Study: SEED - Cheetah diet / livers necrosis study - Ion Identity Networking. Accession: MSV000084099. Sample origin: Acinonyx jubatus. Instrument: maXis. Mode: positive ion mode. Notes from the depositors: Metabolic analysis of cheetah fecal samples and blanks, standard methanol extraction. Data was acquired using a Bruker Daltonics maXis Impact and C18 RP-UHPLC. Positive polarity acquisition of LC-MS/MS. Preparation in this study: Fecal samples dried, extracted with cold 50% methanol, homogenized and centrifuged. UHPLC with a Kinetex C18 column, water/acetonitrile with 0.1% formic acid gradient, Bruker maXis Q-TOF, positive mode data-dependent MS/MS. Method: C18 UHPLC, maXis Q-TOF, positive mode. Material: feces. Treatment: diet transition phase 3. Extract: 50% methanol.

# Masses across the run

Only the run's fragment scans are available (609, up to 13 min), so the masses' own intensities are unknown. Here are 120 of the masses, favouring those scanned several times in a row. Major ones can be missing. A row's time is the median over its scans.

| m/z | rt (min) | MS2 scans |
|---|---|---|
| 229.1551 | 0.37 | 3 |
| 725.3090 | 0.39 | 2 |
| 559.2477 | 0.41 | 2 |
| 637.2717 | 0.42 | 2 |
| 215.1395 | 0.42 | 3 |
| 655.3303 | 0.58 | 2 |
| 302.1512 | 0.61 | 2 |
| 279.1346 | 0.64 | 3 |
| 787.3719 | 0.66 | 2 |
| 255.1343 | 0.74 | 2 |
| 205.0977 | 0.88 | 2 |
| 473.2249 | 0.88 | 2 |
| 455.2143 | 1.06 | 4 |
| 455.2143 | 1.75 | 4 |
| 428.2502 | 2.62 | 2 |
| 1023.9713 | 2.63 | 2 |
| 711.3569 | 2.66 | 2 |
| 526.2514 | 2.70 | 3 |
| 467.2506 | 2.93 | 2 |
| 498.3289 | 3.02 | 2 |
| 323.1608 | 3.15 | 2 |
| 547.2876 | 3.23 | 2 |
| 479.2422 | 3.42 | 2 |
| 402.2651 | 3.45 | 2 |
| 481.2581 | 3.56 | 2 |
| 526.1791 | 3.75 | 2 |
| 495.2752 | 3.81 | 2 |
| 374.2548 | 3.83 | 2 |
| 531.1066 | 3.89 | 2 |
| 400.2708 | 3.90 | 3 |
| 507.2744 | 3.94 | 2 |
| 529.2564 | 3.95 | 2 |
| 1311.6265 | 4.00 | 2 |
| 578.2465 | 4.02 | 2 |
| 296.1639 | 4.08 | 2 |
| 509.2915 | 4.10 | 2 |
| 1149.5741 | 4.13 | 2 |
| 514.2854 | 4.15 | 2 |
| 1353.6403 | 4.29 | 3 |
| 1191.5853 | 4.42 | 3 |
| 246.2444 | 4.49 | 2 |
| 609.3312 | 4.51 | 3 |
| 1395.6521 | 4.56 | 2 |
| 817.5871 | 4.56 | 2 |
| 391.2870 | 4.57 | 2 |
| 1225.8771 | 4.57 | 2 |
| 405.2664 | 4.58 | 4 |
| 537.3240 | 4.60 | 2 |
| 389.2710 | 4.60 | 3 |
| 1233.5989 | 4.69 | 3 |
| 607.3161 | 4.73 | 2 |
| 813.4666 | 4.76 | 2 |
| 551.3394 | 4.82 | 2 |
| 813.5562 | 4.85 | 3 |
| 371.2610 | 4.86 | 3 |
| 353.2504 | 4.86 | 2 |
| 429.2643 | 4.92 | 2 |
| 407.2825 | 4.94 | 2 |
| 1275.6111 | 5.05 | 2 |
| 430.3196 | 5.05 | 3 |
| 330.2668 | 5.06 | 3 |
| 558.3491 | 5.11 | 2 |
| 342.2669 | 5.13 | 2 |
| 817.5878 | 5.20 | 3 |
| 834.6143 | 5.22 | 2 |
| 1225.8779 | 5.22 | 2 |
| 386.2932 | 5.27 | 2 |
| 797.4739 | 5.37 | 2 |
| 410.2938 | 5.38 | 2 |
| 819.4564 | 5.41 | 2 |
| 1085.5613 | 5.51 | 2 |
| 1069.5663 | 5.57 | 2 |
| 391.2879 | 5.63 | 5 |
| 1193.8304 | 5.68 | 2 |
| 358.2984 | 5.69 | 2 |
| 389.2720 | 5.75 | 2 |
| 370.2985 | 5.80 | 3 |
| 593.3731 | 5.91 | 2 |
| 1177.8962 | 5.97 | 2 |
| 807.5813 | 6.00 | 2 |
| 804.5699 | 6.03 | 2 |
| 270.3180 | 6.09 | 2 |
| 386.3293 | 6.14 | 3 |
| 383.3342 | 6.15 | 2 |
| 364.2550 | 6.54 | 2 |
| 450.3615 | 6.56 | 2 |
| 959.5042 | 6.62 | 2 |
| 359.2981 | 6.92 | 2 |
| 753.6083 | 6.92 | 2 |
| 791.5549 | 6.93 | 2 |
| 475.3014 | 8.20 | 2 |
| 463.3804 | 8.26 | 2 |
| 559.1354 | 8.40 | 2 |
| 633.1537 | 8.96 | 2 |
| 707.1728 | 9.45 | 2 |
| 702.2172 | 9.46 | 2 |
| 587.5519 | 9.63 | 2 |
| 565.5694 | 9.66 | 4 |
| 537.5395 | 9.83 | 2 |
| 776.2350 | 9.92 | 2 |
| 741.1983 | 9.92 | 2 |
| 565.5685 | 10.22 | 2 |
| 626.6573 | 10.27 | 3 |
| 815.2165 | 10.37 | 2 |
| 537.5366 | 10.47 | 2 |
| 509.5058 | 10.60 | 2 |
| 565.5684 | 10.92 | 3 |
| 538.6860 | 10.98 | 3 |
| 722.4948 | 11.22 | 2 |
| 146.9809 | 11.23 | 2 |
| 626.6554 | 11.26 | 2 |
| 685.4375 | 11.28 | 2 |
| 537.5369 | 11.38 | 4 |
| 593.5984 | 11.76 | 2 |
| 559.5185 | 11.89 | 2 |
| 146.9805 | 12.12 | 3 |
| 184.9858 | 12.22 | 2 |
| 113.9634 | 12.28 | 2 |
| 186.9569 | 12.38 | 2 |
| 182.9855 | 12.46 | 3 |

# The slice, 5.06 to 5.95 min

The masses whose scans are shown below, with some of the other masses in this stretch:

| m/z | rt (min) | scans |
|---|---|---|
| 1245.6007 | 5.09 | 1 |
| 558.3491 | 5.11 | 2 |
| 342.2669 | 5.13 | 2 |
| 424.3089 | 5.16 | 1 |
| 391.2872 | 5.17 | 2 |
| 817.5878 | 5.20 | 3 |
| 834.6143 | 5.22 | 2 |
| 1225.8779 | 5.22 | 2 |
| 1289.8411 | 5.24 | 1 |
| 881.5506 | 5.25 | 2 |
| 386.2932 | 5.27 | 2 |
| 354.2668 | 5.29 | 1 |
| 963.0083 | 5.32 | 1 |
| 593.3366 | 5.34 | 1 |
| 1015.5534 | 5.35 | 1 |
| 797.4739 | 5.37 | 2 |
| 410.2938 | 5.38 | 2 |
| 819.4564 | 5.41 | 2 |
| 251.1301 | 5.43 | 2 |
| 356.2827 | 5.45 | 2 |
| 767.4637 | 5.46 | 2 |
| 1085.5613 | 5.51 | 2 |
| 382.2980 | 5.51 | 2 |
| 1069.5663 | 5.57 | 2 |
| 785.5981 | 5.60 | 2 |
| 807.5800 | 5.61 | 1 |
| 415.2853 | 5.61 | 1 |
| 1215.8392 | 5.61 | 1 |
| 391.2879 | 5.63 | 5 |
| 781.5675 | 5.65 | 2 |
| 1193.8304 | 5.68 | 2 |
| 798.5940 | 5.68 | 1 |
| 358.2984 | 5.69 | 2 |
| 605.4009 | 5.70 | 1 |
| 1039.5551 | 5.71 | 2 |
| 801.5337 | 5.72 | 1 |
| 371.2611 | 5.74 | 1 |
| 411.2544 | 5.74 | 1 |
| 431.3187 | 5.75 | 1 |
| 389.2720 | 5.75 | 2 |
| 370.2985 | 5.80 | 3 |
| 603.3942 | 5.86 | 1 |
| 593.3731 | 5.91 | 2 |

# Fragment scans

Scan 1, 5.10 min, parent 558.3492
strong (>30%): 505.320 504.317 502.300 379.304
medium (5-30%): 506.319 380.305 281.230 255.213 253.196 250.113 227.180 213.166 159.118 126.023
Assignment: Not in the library, but it fragments like a known compound (CC(CCC(O)C(C)C(=O)NCCS(=O)(=O)O)C1CCC2C3C(O)CC4CC(O)CCC4(C)C3CC(O)C12C) offset by -15.9949 = -O. (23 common, 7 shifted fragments) Formula C29H51NO7S, [M+H]+. The formula is firmer than the structure.
Peak assignments: 504.317 C29H46NO4S+ | 253.196 C19H25+ | 250.113 C10H20NO4S+ | 227.180 C17H23+ | 159.118 C12H15+ | 126.023 C2H8NO3S+

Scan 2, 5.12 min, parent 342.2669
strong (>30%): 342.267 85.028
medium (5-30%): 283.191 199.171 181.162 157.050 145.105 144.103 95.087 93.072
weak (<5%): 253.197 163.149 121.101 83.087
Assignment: Level 3: CAR 12:1 | C19H35NO4 | [M+H]+.
Peak assignments: 342.267 C19H36NO4+ precursor | 283.191 C16H27O4+ | 253.197 C19H25+ | 199.171 C12H23O2+ | 163.149 C12H19+ | 157.050 C7H9O4+ | 144.103 C7H14NO2+ | 95.087 C7H11+ | 93.072 C7H9+ | 85.028 C4H5O2+ | 83.087 C6H11+

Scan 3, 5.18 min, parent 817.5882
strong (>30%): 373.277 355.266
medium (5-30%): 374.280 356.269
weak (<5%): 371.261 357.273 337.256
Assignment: Ion formula C48H81O10+; adduct and structure open. Class: Steroids and steroid derivatives.
Peak assignments: 373.277 C24H37O3+ | 355.266 C24H35O2+ | 337.256 C24H33O+

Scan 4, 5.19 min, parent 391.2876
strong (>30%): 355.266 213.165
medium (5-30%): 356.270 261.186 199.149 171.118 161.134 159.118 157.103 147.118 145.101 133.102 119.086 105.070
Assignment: cholic acid, C24H40O5, [M+H-H2O]+, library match (level 2). SMILES CC(CCC(=O)O)C1CCC2C3C(O)CC4CC(O)CCC4(C)C3CC(O)C12C The spectrum does not separate it from Cygnocholic acid (CC(CCC(=O)O)C1CC(O)C2C3C(O)CC4CC(O)CCC4(C)C3CCC12C). Belongs to Lipids and lipid-like molecules / Steroids and steroid derivatives.
Peak assignments: 355.266 C24H35O2+ | 261.186 C17H25O2+ | 213.165 C16H21+ | 199.149 C15H19+ | 171.118 C13H15+ | 161.134 C12H17+ | 159.118 C12H15+ | 157.103 C12H13+ | 147.118 C11H15+ | 145.101 C11H13+ | 133.102 C10H13+ | 119.086 C9H11+ | 105.070 C8H9+

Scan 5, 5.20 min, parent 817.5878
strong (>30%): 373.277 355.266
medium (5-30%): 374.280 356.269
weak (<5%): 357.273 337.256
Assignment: Comes out with scan 4, and together they fit one molecule, C24H40O5, as [M+H-H2O]+ there and [2M+H]+ here. So this ion is probably C48H81O10+.
Peak assignments: 373.277 C24H37O3+ | 355.266 C24H35O2+ | 337.256 C24H33O+

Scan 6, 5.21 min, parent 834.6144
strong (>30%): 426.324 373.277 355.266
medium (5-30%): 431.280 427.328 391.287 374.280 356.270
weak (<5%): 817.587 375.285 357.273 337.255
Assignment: Elutes with scan 4, and the two masses fit one molecule, C24H40O5, as [M+H-H2O]+ there and [2M+NH4]+ here. That would make the ion C48H84NO10+.
Peak assignments: 817.587 C48H81O10+ | 431.280 C26H39O5+ | 426.324 C24H44NO5+ | 391.287 C24H39O4+ | 373.277 C24H37O3+ | 355.266 C24H35O2+

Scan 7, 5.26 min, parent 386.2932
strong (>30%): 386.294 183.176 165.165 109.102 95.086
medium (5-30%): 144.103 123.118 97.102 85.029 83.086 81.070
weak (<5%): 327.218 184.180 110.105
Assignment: Ion formula C21H40NO5+; adduct and structure open.
Peak assignments: 386.294 C21H40NO5+ precursor | 327.218 C18H31O5+ | 183.176 C12H23O+ | 165.165 C12H21+ | 144.103 C7H14NO2+ | 123.118 C9H15+ | 109.102 C8H13+ | 97.102 C7H13+ | 95.086 C7H11+ | 85.029 C4H5O2+ | 83.086 C6H11+ | 81.070 C6H9+

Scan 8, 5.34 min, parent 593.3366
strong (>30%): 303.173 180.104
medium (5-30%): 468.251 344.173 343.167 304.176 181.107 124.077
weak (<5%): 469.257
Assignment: [M+H]+ of C33H44N4O6; best candidate, uncertain: Urobilinogen, CCC1=C(C)C(Cc2[nH]c(Cc3[nH]c(CC4NC(=O)C(C)=C4CC)c(C)c3CCC(=O)O)c(CCC(=O)O)c2C)NC1=O. Class: Tetrapyrroles and derivatives.
Peak assignments: 468.251 C26H34N3O5+ | 343.167 C19H23N2O4+ | 180.104 C10H14NO2+ | 124.077 C7H10NO+
Structure candidates for C33H44N4O6 [M+H]+, most likely first: Urobilinogen, CCC1=C(C)C(Cc2[nH]c(Cc3[nH]c(CC4NC(=O)C(C)=C4CC)c(C)c3CCC(=O)O)c(CCC(=O)O)c2C)NC1=O: 0.65 | CCC1=C(C)C(Cc2[nH]c(Cc3[nH]c(CC4NC(=O)C(CC)=C4C)c(C)c3CCC(=O)O)c(CCC(=O)O)c2C)NC1=O: 0.06 | not listed: 0.29

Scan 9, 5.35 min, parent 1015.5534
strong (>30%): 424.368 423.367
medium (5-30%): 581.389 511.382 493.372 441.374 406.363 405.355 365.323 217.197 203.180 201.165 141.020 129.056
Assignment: Likely formula C51H82O20 ([M+H]+, ion C51H83O20+).
Peak assignments: 441.374 C30H49O2+ | 423.367 C30H47O+ | 405.355 C30H45+ | 365.323 C27H41+ | 217.197 C16H25+ | 203.180 C15H23+ | 201.165 C15H21+ | 141.020 C6H5O4+ | 129.056 C6H9O3+

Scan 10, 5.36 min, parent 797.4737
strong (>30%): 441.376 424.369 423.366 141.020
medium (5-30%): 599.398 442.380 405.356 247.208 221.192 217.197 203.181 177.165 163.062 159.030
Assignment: [M+H]+ of C42H68O14; a weak lead is Soyasaponin III, CC1(C)CC(O)C2(C)CCC3(C)C(=CCC4C5(C)CCC(OC6OC(C(=O)O)C(O)C(O)C6OC6OC(CO)C(O)C(O)C6O)C(C)(CO)C5CCC43C)C2C1 or something close to it. Class: Prenol lipids.
Peak assignments: 441.376 C30H49O2+ | 423.366 C30H47O+ | 247.208 C17H27O+ | 221.192 C15H25O+ | 217.197 C16H25+ | 203.181 C15H23+ | 177.165 C13H21+ | 163.062 C6H11O5+ | 159.030 C6H7O5+ | 141.020 C6H5O4+

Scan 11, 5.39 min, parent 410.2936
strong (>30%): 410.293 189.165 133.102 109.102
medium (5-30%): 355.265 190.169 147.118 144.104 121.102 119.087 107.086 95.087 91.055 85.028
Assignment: Likely formula C23H39NO5 ([M+H]+, ion C23H40NO5+).
Peak assignments: 410.293 C23H40NO5+ precursor | 189.165 C14H21+ | 147.118 C11H15+ | 144.104 C7H14NO2+ | 133.102 C10H13+ | 121.102 C9H13+ | 119.087 C9H11+ | 109.102 C8H13+ | 107.086 C8H11+ | 95.087 C7H11+ | 91.055 C7H7+ | 85.028 C4H5O2+

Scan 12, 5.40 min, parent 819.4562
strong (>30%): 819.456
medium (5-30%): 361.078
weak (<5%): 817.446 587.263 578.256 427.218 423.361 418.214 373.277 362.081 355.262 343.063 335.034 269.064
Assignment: Comes out with scan 10, and together they fit one molecule, C42H68O14, as [M+H]+ there and [M+Na]+ here. [M+Na]+ of C42H68O14; a weak lead is Soyasaponin III, CC1(C)CC(O)C2(C)CCC3(C)C(=CCC4C5(C)CCC(OC6OC(C(=O)O)C(O)C(O)C6OC6OC(CO)C(O)C(O)C6O)C(C)(CO)C5CCC43C)C2C1 or something close to it. Class: Prenol lipids.
Peak assignments: 819.456 C42H68NaO14+ precursor | 427.218 C18H35O11+

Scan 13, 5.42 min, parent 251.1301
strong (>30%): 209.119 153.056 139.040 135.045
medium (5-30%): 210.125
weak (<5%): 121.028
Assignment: Likely formula C14H18O4 ([M+H]+, ion C14H19O4+).
Peak assignments: 209.119 C12H17O3+ | 153.056 C8H9O3+ | 139.040 C7H7O3+ | 135.045 C8H7O2+ | 121.028 C7H5O2+

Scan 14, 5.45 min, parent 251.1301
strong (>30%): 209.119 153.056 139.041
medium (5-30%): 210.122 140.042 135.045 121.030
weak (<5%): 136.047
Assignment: Likely formula C14H18O4 ([M+H]+, ion C14H19O4+).
Peak assignments: 209.119 C12H17O3+ | 153.056 C8H9O3+ | 139.041 C7H7O3+ | 135.045 C8H7O2+ | 121.030 C7H5O2+

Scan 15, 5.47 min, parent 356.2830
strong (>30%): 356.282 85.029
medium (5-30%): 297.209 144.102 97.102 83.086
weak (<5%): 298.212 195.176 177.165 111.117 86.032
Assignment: [M+H]+ of CAR 13:1, C20H37NO4 (rule-based lipid annotation). Double-bond position and branching are not determined.
Peak assignments: 356.282 C20H38NO4+ precursor | 297.209 C17H29O4+ | 177.165 C13H21+ | 144.102 C7H14NO2+ | 97.102 C7H13+ | 85.029 C4H5O2+ | 83.086 C6H11+

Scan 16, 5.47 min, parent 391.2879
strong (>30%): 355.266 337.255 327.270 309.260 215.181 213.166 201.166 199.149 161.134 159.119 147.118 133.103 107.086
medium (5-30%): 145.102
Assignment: [M+H]+, C24H38O4, C1(C(C)CCC(=O)O)CCC2C3CCC4CC(O)CCC4(C)C3CC(=O)C12C, 12-Ketolithocholic acid [level 2]. Belongs to Lipids and lipid-like molecules > Steroids and steroid derivatives.
Peak assignments: 355.266 C24H35O2+ | 337.255 C24H33O+ | 327.270 C23H35O+ | 309.260 C23H33+ | 215.181 C16H23+ | 213.166 C16H21+ | 201.166 C15H21+ | 199.149 C15H19+ | 161.134 C12H17+ | 159.119 C12H15+ | 147.118 C11H15+ | 145.102 C11H13+ | 133.103 C10H13+ | 107.086 C8H11+

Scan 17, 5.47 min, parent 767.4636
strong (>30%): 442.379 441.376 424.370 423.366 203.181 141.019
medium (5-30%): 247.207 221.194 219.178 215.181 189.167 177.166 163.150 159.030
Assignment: Likely Soyasaponin IV, CC1(C)CC(O)C2(C)CCC3(C)C(=CCC4C5(C)CCC(OC6OC(C(=O)O)C(O)C(O)C6OC6OCC(O)C(O)C6O)C(C)(CO)C5CCC43C)C2C1 or a close isomer (C41H66O13, [M+H]+).
Peak assignments: 441.376 C30H49O2+ | 423.366 C30H47O+ | 247.207 C17H27O+ | 215.181 C16H23+ | 203.181 C15H23+ | 189.167 C14H21+ | 177.166 C13H21+ | 163.150 C12H19+ | 159.030 C6H7O5+ | 141.019 C6H5O4+
Structure candidates for C41H66O13 [M+H]+, most likely first: Soyasaponin IV, CC1(C)CC(O)C2(C)CCC3(C)C(=CCC4C5(C)CCC(OC6OC(C(=O)O)C(O)C(O)C6OC6OCC(O)C(O)C6O)C(C)(CO)C5CCC43C)C2C1: 0.31 | CC1(C)CC(O)C2(C)CCC3(C)C(=CCC4C5(C)CCC(OC6OC(C(=O)O)C(O)C(O)C6OC6OC(CO)C(O)C6O)C(C)(CO)C5CCC43C)C2C1: 0.05 | not listed: 0.64

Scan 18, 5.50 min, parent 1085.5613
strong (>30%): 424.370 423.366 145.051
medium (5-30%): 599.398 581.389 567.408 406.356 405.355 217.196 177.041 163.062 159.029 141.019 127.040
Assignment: Likely CC1=C(O)C(=O)CC(OC2CC(C)(C)CC3C4=CCC5C6(C)CCC(OC7OC(C(=O)O)C(O)C(O)C7OC7OC(CO)C(O)C(O)C7OC7OC(CO)C(O)C(O)C7O)C(C)(CO)C6CCC5(C)C4(C)CCC23C)O1 or a close isomer (C54H84O22, [M+H]+). Class: Prenol lipids.
Peak assignments: 423.366 C30H47O+ | 405.355 C30H45+ | 217.196 C16H25+ | 177.041 C6H9O6+ | 163.062 C6H11O5+ | 159.029 C6H7O5+ | 145.051 C6H9O4+ | 141.019 C6H5O4+ | 127.040 C6H7O3+

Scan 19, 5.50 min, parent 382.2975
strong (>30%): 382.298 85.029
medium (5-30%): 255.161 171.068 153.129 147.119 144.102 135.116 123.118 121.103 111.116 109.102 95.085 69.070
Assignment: CAR 15:2, C22H39NO4, [M+H]+; acylcarnitine by its class-specific fragments.
Peak assignments: 382.298 C22H40NO4+ precursor | 255.161 C14H23O4+ | 171.068 C8H11O4+ | 153.129 C10H17O+ | 144.102 C7H14NO2+ | 135.116 C10H15+ | 123.118 C9H15+ | 121.103 C9H13+ | 111.116 C8H15+ | 109.102 C8H13+ | 95.085 C7H11+ | 85.029 C4H5O2+ | 69.070 C5H9+

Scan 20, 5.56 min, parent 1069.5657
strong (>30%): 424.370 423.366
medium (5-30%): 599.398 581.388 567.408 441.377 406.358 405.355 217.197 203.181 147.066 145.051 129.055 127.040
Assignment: Likely Soyasaponin bg, CC1=C(O)C(=O)CC(OC2CC(C)(C)CC3C4=CCC5C6(C)CCC(OC7OC(C(=O)O)C(O)C(O)C7OC7OC(CO)C(O)C(O)C7OC7OC(C)C(O)C(O)C7O)C(C)(CO)C6CCC5(C)C4(C)CCC23C)O1 or a close isomer (C54H84O21, [M+H]+).
Peak assignments: 441.377 C30H49O2+ | 423.366 C30H47O+ | 405.355 C30H45+ | 217.197 C16H25+ | 203.181 C15H23+ | 147.066 C6H11O4+ | 145.051 C6H9O4+ | 129.055 C6H9O3+ | 127.040 C6H7O3+

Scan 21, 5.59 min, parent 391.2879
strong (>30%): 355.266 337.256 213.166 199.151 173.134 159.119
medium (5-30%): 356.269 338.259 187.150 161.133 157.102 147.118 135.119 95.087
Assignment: Ion formula C24H39O4+; adduct and structure open. Class: Steroids and steroid derivatives. Possibly formed in the source.
Peak assignments: 355.266 C24H35O2+ | 337.256 C24H33O+ | 213.166 C16H21+ | 199.151 C15H19+ | 187.150 C14H19+ | 173.134 C13H17+ | 161.133 C12H17+ | 159.119 C12H15+ | 157.102 C12H13+ | 147.118 C11H15+ | 135.119 C10H15+ | 95.087 C7H11+

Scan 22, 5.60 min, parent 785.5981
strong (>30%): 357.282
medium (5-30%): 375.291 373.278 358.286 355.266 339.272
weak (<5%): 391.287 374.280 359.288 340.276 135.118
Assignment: Ion formula C48H81O8+; adduct and structure open. Class: Steroids and steroid derivatives.
Peak assignments: 375.291 C24H39O3+ | 373.278 C24H37O3+ | 357.282 C24H37O2+ | 355.266 C24H35O2+ | 339.272 C24H35O+

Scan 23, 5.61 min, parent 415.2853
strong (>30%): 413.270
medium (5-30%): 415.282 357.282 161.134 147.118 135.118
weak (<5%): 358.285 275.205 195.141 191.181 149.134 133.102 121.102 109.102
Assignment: Ion formula C24H40NaO4+; adduct and structure open.

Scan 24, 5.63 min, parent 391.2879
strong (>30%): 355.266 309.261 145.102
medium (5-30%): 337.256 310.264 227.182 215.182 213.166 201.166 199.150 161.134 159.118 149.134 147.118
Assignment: [M+H]+, C24H38O4, CC(CCC(=O)O)C1CCC2C3CCC4CC(O)CCC4(C)C3CC(=O)C12C, 12-Ketolithocholic acid [level 2]. Belongs to Steroids and steroid derivatives.
Peak assignments: 355.266 C24H35O2+ | 337.256 C24H33O+ | 309.261 C23H33+ | 227.182 C17H23+ | 215.182 C16H23+ | 213.166 C16H21+ | 201.166 C15H21+ | 199.150 C15H19+ | 161.134 C12H17+ | 159.118 C12H15+ | 149.134 C11H17+ | 147.118 C11H15+ | 145.102 C11H13+

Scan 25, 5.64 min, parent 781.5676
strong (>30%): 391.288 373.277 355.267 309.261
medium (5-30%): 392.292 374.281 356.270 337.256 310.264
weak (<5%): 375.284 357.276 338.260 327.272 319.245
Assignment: Comes out with scan 16, and the two masses fit one molecule, C24H38O4, as [M+H]+ there and [2M+H]+ here. That would make the ion C48H77O8+.
Peak assignments: 391.288 C24H39O4+ | 373.277 C24H37O3+ | 355.267 C24H35O2+ | 337.256 C24H33O+ | 309.261 C23H33+

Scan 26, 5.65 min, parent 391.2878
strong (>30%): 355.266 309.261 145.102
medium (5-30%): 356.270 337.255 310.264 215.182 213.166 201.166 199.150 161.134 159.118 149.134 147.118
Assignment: C24H38O4, seen as [M+H]+. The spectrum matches 12-Ketolithocholic acid, CC(CCC(=O)O)C1CCC2C3CCC4CC(O)CCC4(C)C3CC(=O)C12C (MSI level 2). Compound class: Steroids and steroid derivatives.
Peak assignments: 355.266 C24H35O2+ | 337.255 C24H33O+ | 309.261 C23H33+ | 215.182 C16H23+ | 213.166 C16H21+ | 201.166 C15H21+ | 199.150 C15H19+ | 161.134 C12H17+ | 159.118 C12H15+ | 149.134 C11H17+ | 147.118 C11H15+ | 145.102 C11H13+

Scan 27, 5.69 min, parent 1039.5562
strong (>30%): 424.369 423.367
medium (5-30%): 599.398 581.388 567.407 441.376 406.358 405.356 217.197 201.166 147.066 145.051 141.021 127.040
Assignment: Likely 3-Rha(1-2)Ara(1-2)GluA-22-DDMP Soyasaponenol B (NMR), CC1=C(O)C(=O)CC(OC2CC(C)(C)CC3C4=CCC5C6(C)CCC(OC7OC(C(=O)O)C(O)C(O)C7OC7OCC(O)C(O)C7OC7OC(C)C(O)C(O)C7O)C(C)(CO)C6CCC5(C)C4(C)CCC23C)O1 or a close isomer (C53H82O20, [M+H]+). Class: Organooxygen compounds.
Peak assignments: 441.376 C30H49O2+ | 423.367 C30H47O+ | 217.197 C16H25+ | 201.166 C15H21+ | 147.066 C6H11O4+ | 145.051 C6H9O4+ | 127.040 C6H7O3+

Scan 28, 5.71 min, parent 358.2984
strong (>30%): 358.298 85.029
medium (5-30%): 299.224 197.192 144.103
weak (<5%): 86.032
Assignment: Fragments are those of a acylcarnitine. Mass fits CAR 13:0, C20H39NO4, as [M+H]+. Branching and the place of the chain on the backbone are not determined.
Peak assignments: 358.298 C20H40NO4+ precursor | 299.224 C17H31O4+ | 197.192 C13H25O+ | 144.103 C7H14NO2+ | 85.029 C4H5O2+

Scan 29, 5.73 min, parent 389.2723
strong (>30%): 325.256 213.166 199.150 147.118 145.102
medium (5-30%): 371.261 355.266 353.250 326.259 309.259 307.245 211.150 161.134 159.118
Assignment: Ion formula C24H37O4+; adduct and structure open. Class: Steroids and steroid derivatives.
Peak assignments: 371.261 C24H35O3+ | 353.250 C24H33O2+ | 325.256 C23H33O+ | 309.259 C23H33+ | 307.245 C23H31+ | 213.166 C16H21+ | 211.150 C16H19+ | 199.150 C15H19+ | 161.134 C12H17+ | 159.118 C12H15+ | 147.118 C11H15+ | 145.102 C11H13+

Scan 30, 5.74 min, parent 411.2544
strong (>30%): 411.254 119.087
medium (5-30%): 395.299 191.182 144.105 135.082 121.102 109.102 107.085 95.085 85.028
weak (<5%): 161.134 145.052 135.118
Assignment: Likely formula C24H36O4 ([M+Na]+, ion C24H36NaO4+). Class: Steroids and steroid derivatives. This scan alone may not settle the call.
Peak assignments: 411.254 C24H36NaO4+ precursor | 191.182 C14H23+ | 161.134 C12H17+ | 135.118 C10H15+ | 135.082 C9H11O+ | 121.102 C9H13+ | 119.087 C9H11+ | 109.102 C8H13+ | 95.085 C7H11+
Structure candidates for C24H36O4 [M+Na]+, most likely first: 3,12-Diketocholanic acid, CC(CCC(=O)O)C1CCC2C3CCC4CC(=O)CCC4(C)C3CC(=O)C12C: 0.32 | 7alpha-hydroxy-3-oxochol-4-en-24-oate, CC(CCC(=O)O)C1CCC2C3C(O)CC4=CC(=O)CCC4(C)C3CCC12C: 0.13 | 3,6-Diketocholanic acid, CC(CCC(=O)O)C1CCC2C3CC(=O)C4CC(=O)CCC4(C)C3CCC12C: 0.07 | CC(CCC(=O)O)C1CC(=O)C2=C3CCC4CC(O)CCC4(C)C3CCC21C: 0.04 | not listed: 0.44

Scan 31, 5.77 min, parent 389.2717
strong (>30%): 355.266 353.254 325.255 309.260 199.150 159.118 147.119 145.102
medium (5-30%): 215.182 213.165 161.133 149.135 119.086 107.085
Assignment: Elutes with scan 30, and together they fit one molecule, C24H36O4, as [M+Na]+ there and [M+H]+ here. [M+H]+ of C24H36O4; best candidate, uncertain: 3,12-Diketocholanic acid, CC(CCC(=O)O)C1CCC2C3CCC4CC(=O)CCC4(C)C3CC(=O)C12C. Class: Steroids and steroid derivatives.
Peak assignments: 325.255 C23H33O+ | 309.260 C23H33+ | 215.182 C16H23+ | 213.165 C16H21+ | 199.150 C15H19+ | 161.133 C12H17+ | 159.118 C12H15+ | 149.135 C11H17+ | 147.119 C11H15+ | 145.102 C11H13+ | 119.086 C9H11+ | 107.085 C8H11+
Structure candidates for C24H36O4 [M+H]+, most likely first: 3,12-Diketocholanic acid, CC(CCC(=O)O)C1CCC2C3CCC4CC(=O)CCC4(C)C3CC(=O)C12C: 0.63 | 7,12-Dioxo-5beta-cholan-24-oic acid, CC(CCC(=O)O)C1CCC2C3C(=O)CC4CCCCC4(C)C3CC(=O)C12C: 0.03 | not listed: 0.34

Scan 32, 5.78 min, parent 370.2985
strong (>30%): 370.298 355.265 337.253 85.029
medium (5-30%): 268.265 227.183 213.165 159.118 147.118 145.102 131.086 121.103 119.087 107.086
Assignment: [M+H]+ of CAR 14:1, C21H39NO4 (rule-based lipid annotation). The chain is known only by its carbons and double bonds.
Peak assignments: 370.298 C21H40NO4+ precursor | 268.265 C17H34NO+ | 159.118 C12H15+ | 147.118 C11H15+ | 145.102 C11H13+ | 131.086 C10H11+ | 121.103 C9H13+ | 119.087 C9H11+ | 107.086 C8H11+ | 85.029 C4H5O2+

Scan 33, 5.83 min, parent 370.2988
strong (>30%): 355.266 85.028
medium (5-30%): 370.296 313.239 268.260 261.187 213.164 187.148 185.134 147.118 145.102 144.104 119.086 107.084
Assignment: Lipid: CAR 14:1 (C21H39NO4, [M+H]+). The chain is known only by its carbons and double bonds.
Peak assignments: 370.296 C21H40NO4+ precursor | 313.239 C18H33O4+ | 187.148 C14H19+ | 185.134 C14H17+ | 147.118 C11H15+ | 145.102 C11H13+ | 144.104 C7H14NO2+ | 119.086 C9H11+ | 85.028 C4H5O2+

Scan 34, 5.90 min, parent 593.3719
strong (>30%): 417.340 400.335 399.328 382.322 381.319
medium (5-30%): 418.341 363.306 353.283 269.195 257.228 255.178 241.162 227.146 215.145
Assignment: Likely formula C33H52O9 ([M+H]+, ion C33H53O9+).
Peak assignments: 417.340 C27H45O3+ | 399.328 C27H43O2+ | 381.319 C27H41O+ | 363.306 C27H39+ | 353.283 C25H37O+ | 257.228 C19H29+ | 227.146 C16H19O+ | 215.145 C15H19O+

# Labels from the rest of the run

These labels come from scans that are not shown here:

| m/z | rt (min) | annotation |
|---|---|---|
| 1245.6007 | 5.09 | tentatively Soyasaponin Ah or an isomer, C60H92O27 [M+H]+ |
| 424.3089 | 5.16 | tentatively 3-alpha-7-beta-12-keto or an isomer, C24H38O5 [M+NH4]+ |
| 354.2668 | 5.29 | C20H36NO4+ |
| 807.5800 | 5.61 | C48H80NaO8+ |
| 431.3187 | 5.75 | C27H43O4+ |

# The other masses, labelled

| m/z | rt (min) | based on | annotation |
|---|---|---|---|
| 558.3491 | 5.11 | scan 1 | probably C29H51NO7S [M+H]+ |
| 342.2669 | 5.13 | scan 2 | CAR 12:1, C19H35NO4 [M+H]+ |
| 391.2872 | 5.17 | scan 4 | putatively cholic acid or an isomer, C24H40O5 [M+H-H2O]+ |
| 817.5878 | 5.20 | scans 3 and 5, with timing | probably [2M+H]+ of the molecule that gives 391.2872 (putatively cholic acid or an isomer) |
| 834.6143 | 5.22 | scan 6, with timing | probably [2M+NH4]+ of the molecule that gives 391.2872 (putatively cholic acid or an isomer) |
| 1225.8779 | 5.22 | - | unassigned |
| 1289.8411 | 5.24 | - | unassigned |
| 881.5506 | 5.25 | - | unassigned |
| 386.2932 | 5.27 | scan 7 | C21H40NO5+ |
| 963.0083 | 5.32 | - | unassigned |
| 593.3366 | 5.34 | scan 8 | tentatively Urobilinogen, C33H44N4O6 [M+H]+ |
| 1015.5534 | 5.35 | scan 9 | probably C51H82O20 [M+H]+ |
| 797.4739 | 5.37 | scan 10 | tentatively Soyasaponin III or an isomer, C42H68O14 [M+H]+ |
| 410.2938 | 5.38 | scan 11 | probably C23H39NO5 [M+H]+ |
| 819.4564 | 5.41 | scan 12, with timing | probably [M+Na]+ of the molecule that gives 797.4739 (tentatively Soyasaponin III or an isomer) |
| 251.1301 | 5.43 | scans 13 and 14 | probably C14H18O4 [M+H]+ |
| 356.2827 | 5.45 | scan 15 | CAR 13:1, C20H37NO4 [M+H]+ |
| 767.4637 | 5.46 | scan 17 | likely Soyasaponin IV or an isomer, C41H66O13 [M+H]+ |
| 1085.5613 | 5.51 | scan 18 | likely CC1=C(O)C(=O)CC(OC2CC(C)(C)CC3C4=CCC5C6(C)CCC(OC7OC(C(=O)O)C(O)C(O)C7OC7OC(CO)C(O)C(O)C7OC7OC(CO)C(O)C(O)C7O)C(C)(CO)C6CCC5(C)C4(C)CCC23C)O1 or an isomer, C54H84O22 [M+H]+ |
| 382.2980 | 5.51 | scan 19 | CAR 15:2, C22H39NO4 [M+H]+ |
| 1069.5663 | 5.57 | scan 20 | likely Soyasaponin bg or an isomer, C54H84O21 [M+H]+ |
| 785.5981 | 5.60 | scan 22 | C48H81O8+ |
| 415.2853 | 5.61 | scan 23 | probably C24H40NaO4+ |
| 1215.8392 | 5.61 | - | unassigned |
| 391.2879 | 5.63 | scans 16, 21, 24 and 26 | putatively 12-Ketolithocholic acid, C24H38O4 [M+H]+ |
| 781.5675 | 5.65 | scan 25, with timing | probably [2M+H]+ of the molecule that gives 391.2879 (putatively 12-Ketolithocholic acid) |
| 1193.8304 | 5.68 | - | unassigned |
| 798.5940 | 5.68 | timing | probably [2M+NH4]+ of the molecule that gives 391.2879 (putatively 12-Ketolithocholic acid) |
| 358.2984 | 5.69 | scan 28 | CAR 13:0, C20H39NO4 [M+H]+ |
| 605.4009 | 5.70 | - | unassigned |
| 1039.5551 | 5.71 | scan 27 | likely 3-Rha(1-2)Ara(1-2)GluA-22-DDMP Soyasaponenol B (NMR) or an isomer, C53H82O20 [M+H]+ |
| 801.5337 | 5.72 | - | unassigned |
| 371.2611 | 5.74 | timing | probably [M+H-H2O]+ of the molecule that gives 389.2720 (tentatively 3,12-Diketocholanic acid) |
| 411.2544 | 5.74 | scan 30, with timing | probably [M+Na]+ of the molecule that gives 389.2720 (tentatively 3,12-Diketocholanic acid) |
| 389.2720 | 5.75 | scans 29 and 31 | tentatively 3,12-Diketocholanic acid, C24H36O4 [M+H]+ |
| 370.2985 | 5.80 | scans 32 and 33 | CAR 14:1, C21H39NO4 [M+H]+ |
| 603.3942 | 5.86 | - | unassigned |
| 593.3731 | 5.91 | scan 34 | probably C33H52O9 [M+H]+ |

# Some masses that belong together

- At 5.17 min, 3 masses probably come from one molecule, putatively cholic acid or an isomer (C24H40O5): 391.2872 [M+H-H2O]+, 817.5878 [2M+H]+ and 834.6143 [2M+NH4]+.
- At 5.37 min, 2 masses probably come from one molecule, tentatively Soyasaponin III or an isomer (C42H68O14): 797.4739 [M+H]+ and 819.4564 [M+Na]+.
- At 5.63 min, 3 masses probably come from one molecule, putatively 12-Ketolithocholic acid (C24H38O4): 391.2879 [M+H]+, 781.5675 [2M+H]+ and 798.5940 [2M+NH4]+.
- At 5.75 min, 3 masses probably come from one molecule, tentatively 3,12-Diketocholanic acid (C24H36O4): 389.2720 [M+H]+, 411.2544 [M+Na]+ and 371.2611 [M+H-H2O]+.